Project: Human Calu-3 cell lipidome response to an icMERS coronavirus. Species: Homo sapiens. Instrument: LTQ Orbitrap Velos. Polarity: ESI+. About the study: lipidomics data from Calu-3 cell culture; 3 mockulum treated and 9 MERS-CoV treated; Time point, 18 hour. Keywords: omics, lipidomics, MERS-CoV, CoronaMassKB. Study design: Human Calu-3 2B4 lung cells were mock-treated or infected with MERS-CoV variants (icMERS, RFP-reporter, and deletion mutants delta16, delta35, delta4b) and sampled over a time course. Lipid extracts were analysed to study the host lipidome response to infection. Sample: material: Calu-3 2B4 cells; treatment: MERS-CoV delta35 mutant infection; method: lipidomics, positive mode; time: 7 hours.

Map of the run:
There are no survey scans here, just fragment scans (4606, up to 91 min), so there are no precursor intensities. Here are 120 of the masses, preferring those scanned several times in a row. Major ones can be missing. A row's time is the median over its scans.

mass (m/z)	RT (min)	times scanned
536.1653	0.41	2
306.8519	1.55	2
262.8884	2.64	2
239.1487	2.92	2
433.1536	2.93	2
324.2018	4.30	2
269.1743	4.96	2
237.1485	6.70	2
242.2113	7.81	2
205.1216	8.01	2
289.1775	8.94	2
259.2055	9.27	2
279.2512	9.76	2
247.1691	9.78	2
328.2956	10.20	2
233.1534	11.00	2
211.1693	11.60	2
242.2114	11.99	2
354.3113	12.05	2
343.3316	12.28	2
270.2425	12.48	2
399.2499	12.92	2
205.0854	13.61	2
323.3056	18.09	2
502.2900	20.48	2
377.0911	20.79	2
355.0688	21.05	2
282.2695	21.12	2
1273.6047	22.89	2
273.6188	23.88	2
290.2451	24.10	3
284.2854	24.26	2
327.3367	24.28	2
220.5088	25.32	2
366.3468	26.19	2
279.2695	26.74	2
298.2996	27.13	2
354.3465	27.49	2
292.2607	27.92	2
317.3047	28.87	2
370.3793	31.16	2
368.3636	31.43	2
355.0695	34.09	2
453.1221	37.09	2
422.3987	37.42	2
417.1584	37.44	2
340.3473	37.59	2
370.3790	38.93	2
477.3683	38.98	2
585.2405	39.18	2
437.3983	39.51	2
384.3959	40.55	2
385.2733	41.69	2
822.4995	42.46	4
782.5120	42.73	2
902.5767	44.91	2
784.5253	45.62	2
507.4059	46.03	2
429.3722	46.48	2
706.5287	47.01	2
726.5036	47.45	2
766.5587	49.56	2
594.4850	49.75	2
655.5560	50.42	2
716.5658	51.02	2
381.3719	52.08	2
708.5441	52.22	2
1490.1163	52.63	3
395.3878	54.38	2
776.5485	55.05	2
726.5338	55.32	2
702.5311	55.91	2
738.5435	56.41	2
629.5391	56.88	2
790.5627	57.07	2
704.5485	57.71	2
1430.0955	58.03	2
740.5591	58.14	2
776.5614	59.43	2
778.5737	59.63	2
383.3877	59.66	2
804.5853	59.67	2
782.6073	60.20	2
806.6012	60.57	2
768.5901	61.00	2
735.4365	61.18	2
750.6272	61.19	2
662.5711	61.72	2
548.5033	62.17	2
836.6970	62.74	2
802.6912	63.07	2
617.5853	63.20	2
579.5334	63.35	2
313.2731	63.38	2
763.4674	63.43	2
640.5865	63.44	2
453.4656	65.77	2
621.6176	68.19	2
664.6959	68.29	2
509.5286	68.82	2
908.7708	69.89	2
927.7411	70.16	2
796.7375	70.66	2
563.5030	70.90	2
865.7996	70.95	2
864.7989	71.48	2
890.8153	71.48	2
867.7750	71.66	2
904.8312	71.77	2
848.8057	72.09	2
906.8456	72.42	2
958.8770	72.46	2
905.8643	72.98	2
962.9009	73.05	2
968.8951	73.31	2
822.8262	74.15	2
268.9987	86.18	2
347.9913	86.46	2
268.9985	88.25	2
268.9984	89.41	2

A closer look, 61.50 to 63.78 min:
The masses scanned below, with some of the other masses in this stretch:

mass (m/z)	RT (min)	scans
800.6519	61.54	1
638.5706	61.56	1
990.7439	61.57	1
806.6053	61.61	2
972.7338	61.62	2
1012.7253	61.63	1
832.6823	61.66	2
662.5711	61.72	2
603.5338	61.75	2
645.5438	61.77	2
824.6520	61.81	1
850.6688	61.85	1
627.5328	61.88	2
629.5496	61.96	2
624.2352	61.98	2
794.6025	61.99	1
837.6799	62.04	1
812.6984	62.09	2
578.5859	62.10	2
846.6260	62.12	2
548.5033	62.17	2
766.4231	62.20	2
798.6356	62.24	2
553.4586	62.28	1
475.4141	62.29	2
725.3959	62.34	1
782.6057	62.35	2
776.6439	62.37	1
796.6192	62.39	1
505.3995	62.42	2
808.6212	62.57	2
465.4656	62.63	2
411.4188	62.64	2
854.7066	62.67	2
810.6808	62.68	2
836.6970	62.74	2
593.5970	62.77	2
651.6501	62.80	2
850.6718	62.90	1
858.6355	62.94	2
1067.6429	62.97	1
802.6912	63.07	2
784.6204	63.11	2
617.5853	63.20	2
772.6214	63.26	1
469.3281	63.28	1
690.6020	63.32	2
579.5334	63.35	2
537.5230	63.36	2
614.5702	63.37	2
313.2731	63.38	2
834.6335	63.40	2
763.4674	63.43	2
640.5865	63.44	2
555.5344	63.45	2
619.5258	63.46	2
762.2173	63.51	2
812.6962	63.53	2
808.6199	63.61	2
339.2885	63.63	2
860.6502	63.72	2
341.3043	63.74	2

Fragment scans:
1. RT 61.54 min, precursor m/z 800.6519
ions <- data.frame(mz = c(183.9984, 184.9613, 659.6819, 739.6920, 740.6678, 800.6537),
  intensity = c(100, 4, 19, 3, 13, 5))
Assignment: Tentative composition C46H91NO7P+. A better scan would help confirm this.

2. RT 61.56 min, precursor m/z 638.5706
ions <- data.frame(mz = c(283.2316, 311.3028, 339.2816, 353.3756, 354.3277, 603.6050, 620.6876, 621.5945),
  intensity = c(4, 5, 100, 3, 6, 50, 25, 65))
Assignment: Likely inorganic or metal-containing ion.

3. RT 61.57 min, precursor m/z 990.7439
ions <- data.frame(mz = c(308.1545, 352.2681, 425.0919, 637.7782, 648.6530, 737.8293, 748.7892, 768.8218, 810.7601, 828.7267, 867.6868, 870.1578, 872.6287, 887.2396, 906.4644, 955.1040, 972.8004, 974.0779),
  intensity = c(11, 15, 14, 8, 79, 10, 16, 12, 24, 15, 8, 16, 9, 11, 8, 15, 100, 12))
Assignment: Tentative composition C54H104NO14+. Another ion of the same compound would help confirm this.

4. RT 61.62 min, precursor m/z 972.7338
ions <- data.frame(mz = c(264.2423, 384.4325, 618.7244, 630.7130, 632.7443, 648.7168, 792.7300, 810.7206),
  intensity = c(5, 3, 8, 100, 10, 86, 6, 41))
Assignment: The ion is C54H102NO13+. Likely class: Sphingolipids. A better scan would help confirm this.
Peaks: m/z 810.7206 C49H96NO7+

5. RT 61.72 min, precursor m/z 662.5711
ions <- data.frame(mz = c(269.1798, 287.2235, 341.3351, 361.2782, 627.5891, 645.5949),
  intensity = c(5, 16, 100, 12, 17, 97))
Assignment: Tentative composition C41H76NO5+. A better scan would help confirm this. Some main peaks are unassigned, so the spectrum may be mixed.

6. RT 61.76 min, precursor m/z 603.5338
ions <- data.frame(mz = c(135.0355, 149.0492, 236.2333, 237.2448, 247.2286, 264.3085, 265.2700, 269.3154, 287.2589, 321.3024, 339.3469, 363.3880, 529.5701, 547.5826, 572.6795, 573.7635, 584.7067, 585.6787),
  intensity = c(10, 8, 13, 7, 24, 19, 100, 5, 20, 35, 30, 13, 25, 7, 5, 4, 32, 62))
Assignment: The ion is C39H71O4+. A better scan would help confirm this.

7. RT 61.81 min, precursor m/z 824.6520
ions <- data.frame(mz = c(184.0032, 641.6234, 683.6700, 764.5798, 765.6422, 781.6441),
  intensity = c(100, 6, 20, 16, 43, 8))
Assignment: Tentative composition C48H91NO7P+. A better scan would help confirm this.
Peaks: m/z 781.6441 C47H90O6P+ (HNCO lost) | m/z 765.6422 C46H88NO5P+• | m/z 683.6700 C47H87O2+ | m/z 641.6234 C44H81O2+

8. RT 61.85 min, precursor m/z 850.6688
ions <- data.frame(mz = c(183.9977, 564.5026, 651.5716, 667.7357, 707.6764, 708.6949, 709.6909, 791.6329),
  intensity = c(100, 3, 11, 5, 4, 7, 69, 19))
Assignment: Tentative composition C50H93NO7P+. A better scan would help confirm this.

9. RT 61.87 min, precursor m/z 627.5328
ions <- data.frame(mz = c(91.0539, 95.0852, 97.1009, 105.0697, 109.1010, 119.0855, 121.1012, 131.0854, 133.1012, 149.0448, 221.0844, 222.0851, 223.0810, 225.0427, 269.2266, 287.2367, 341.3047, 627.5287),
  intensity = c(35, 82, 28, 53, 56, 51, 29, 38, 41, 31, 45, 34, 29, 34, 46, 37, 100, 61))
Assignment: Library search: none. No confident formula. Fragments with one fitting formula: 149.0448 C5H9O5+, 133.1012 C10H13+, 131.0854 C10H11+, 121.1012 C9H13+, 119.0855 C9H11+, 109.1010 C8H13+, 105.0697 C8H9+, 97.1009 C7H13+, 95.0852 C7H11+, 91.0539 C7H7+. Possible markers: 91.0539 (benzyl or tropylium).

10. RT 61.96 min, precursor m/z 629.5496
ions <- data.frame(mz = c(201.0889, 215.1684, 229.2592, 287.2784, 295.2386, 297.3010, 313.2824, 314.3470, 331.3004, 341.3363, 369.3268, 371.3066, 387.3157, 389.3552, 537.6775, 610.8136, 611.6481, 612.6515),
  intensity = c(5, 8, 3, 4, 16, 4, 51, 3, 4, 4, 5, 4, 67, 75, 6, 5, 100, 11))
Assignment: The ion is C41H73O4+. A better scan would help confirm this. Some main peaks are unassigned, so the spectrum may be mixed.

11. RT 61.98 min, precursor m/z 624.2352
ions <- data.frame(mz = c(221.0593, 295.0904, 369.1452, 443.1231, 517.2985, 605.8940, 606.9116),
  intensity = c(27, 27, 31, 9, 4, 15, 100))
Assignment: Likely siloxane background ion. A better scan would help confirm this.

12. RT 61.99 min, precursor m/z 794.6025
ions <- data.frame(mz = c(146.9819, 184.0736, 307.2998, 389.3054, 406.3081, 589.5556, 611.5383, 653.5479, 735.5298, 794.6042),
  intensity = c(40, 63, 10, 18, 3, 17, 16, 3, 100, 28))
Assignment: A weak lead: PC O-36:2, C44H86NO7P, [M+Na]+.
Peaks: m/z 794.6042 C44H86NNaO7P+ precursor | m/z 735.5298 C41H77NaO7P+ (C3H9N lost) | m/z 589.5556 C39H73O3+ | m/z 389.3054 C25H41O3+ | m/z 307.2998 C21H39O+ | m/z 146.9819 C2H5NaO4P+

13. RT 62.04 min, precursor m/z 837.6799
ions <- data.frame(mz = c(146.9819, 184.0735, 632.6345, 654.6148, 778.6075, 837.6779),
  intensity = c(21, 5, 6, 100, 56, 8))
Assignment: Likely the lipid SM 42:1;O2 (C47H95N2O6P, [M+Na]+).
Peaks: m/z 837.6779 C47H95N2NaO6P+ precursor | m/z 778.6075 C44H86NNaO6P+ (C3H9N lost) | m/z 654.6148 C42H81NNaO2+ | m/z 632.6345 C42H82NO2+ | m/z 146.9819 C2H5NaO4P+

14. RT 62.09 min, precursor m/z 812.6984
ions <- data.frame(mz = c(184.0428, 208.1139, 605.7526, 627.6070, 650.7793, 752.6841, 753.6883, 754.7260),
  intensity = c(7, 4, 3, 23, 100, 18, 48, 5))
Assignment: Tentative composition C48H94NO8+. A better scan would help confirm this. Some main peaks are unassigned, so the spectrum may be mixed.

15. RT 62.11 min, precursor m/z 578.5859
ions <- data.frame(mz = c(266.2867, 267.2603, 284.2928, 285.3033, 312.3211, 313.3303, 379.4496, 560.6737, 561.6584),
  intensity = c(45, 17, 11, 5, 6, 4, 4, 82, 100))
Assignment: The ion is C38H76NO2+. A better scan would help confirm this. Some main peaks are unassigned, so the spectrum may be mixed.

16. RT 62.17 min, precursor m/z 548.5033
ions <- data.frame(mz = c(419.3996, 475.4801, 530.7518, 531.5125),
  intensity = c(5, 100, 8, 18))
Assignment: The ion is C35H66NO3+. A better scan would help confirm this. Some main peaks are unassigned, so the spectrum may be mixed.

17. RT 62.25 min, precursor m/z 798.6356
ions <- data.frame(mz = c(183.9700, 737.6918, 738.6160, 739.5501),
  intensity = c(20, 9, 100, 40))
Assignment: A weak lead: PC O-38:3, C46H88NO7P, [M+H]+. A better scan would help confirm this.
Peaks: m/z 738.6160 C44H85NO5P+ (C2H4O2 lost)

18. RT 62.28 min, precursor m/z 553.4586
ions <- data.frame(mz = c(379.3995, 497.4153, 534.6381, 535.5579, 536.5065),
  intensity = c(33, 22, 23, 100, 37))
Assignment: Tentative composition C35H62NaO3+. Another ion of the same compound would help confirm this.

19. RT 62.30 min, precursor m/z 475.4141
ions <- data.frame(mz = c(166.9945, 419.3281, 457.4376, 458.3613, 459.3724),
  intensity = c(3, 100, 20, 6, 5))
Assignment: Tentative composition C31H55O3+. A better scan would help confirm this. Some main peaks are unassigned, so the spectrum may be mixed.

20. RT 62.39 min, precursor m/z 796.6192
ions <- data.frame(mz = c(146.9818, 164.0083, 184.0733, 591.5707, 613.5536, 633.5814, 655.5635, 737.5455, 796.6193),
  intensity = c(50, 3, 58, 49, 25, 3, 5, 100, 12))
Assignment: Tentative composition C44H88NNaO7P+. Likely class: Glycerophospholipids.
Peaks: m/z 796.6193 C44H88NNaO7P+ precursor | m/z 737.5455 C41H79NaO7P+ (C3H9N lost) | m/z 146.9818 C2H5NaO4P+

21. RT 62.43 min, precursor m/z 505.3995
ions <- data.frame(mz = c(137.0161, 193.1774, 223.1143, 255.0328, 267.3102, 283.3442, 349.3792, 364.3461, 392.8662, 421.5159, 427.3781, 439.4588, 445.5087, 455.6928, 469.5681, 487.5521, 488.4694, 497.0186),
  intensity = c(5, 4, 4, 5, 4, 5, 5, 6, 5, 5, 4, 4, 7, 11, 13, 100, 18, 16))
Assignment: Tentative composition C30H53N2O4+. A better scan would help confirm this.

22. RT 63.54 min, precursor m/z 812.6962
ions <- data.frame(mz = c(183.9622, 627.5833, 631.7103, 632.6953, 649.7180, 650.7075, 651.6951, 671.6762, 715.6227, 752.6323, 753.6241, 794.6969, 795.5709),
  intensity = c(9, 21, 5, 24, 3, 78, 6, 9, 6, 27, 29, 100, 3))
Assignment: Tentative composition C48H94NO8+.

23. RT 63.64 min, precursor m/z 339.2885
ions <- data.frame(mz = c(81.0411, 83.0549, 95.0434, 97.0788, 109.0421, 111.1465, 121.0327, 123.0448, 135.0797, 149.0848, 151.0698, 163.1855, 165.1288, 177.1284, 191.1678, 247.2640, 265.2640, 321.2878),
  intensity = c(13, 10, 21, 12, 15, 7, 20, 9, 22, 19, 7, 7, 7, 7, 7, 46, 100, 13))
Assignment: The ion is C21H39O3+. A better scan would help confirm this.

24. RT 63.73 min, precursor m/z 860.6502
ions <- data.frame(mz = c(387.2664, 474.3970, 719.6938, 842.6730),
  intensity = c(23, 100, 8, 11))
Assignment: The ion is C51H91NO7P+. A better scan would help confirm this.
Peaks: m/z 387.2664 C21H40O4P+

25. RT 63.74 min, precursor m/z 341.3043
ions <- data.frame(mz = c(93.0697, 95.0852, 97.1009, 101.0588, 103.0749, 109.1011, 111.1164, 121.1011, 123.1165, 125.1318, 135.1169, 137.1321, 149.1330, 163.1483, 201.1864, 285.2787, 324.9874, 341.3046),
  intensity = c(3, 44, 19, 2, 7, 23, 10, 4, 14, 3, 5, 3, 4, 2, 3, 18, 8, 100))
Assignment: A weak lead: MG 18:0, C21H42O4, [M+H-H2O]+.
Peaks: m/z 341.3046 C21H41O3+ precursor | m/z 285.2787 C18H37O2+ (C3H4O lost) | m/z 163.1483 C12H19+ | m/z 149.1330 C11H17+ | m/z 137.1321 C10H17+ | m/z 135.1169 C10H15+ | m/z 125.1318 C9H17+ | m/z 123.1165 C9H15+ | m/z 121.1011 C9H13+ | m/z 111.1164 C8H15+ | m/z 109.1011 C8H13+ | m/z 103.0749 C5H11O2+ | m/z 101.0588 C5H9O2+ | m/z 97.1009 C7H13+ | m/z 95.0852 C7H11+ | m/z 93.0697 C7H9+

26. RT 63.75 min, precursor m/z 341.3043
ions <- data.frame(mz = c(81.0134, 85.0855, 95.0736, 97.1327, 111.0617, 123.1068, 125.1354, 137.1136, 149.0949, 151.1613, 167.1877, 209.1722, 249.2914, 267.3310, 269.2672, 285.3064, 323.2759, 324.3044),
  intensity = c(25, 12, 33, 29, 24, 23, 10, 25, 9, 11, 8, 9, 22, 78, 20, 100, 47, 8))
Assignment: The ion is C21H41O3+. A better scan would help confirm this.

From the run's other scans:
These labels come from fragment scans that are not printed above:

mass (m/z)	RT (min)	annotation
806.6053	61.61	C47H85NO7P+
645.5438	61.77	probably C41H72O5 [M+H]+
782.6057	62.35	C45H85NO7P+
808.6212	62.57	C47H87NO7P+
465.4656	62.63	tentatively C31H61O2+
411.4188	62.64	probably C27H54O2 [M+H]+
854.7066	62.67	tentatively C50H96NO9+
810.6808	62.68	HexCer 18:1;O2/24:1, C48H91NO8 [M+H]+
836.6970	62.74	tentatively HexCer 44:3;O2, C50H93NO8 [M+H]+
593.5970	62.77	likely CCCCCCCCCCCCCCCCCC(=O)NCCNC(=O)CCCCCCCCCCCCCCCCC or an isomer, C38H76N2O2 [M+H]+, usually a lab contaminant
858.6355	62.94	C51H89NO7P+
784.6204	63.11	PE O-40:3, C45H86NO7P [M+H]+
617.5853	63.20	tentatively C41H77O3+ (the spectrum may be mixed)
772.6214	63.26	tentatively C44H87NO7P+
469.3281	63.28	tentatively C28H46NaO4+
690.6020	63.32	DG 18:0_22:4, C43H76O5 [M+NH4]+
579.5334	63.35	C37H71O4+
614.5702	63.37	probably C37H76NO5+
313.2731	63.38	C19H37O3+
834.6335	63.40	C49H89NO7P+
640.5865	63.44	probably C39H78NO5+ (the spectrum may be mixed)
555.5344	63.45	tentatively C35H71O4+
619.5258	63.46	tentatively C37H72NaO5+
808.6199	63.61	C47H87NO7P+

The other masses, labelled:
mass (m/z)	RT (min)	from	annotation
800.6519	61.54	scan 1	tentatively C46H91NO7P+
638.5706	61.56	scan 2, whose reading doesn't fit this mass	unknown
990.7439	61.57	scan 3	tentatively C54H104NO14+
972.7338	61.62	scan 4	probably C54H102NO13+
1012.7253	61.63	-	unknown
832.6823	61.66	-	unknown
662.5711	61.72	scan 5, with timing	probably [M+NH4]+ of the molecule that gives 645.5438 (C41H72O5)
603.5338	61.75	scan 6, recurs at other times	probably C39H71O4+ (perhaps background, or a peak's tail)
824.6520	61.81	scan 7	tentatively C48H91NO7P+
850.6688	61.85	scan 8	tentatively C50H93NO7P+
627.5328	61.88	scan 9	unknown
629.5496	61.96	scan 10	probably C41H73O4+ (the spectrum may be mixed)
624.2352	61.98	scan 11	probably a siloxane background ion
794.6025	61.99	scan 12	tentatively PC O-36:2, C44H86NO7P [M+Na]+
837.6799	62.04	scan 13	likely SM 42:1;O2, C47H95N2O6P [M+Na]+
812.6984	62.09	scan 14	tentatively C48H94NO8+ (the spectrum may be mixed)
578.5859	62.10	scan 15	probably C38H76NO2+ (the spectrum may be mixed)
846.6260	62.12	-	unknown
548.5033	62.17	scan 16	probably C35H66NO3+ (the spectrum may be mixed)
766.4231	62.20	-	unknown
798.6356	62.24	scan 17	tentatively PC O-38:3, C46H88NO7P [M+H]+
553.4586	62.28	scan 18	tentatively C35H62NaO3+
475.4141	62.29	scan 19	tentatively C31H55O3+ (the spectrum may be mixed)
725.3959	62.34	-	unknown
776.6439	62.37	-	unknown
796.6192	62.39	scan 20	tentatively C44H88NNaO7P+
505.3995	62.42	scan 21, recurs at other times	tentatively C30H53N2O4+ (perhaps background, or a peak's tail)
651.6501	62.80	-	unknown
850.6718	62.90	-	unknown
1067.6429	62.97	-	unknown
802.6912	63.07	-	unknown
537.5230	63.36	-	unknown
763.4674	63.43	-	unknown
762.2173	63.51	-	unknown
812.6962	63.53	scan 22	tentatively C48H94NO8+
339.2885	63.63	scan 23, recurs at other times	probably C21H39O3+ (perhaps background, or a peak's tail)
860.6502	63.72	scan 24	probably C51H91NO7P+
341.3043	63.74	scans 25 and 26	tentatively MG 18:0, C21H42O4 [M+H-H2O]+

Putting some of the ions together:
- At 61.77 min, 2 masses probably come from one molecule, C41H72O5: 645.5438 [M+H]+ and 662.5711 [M+NH4]+.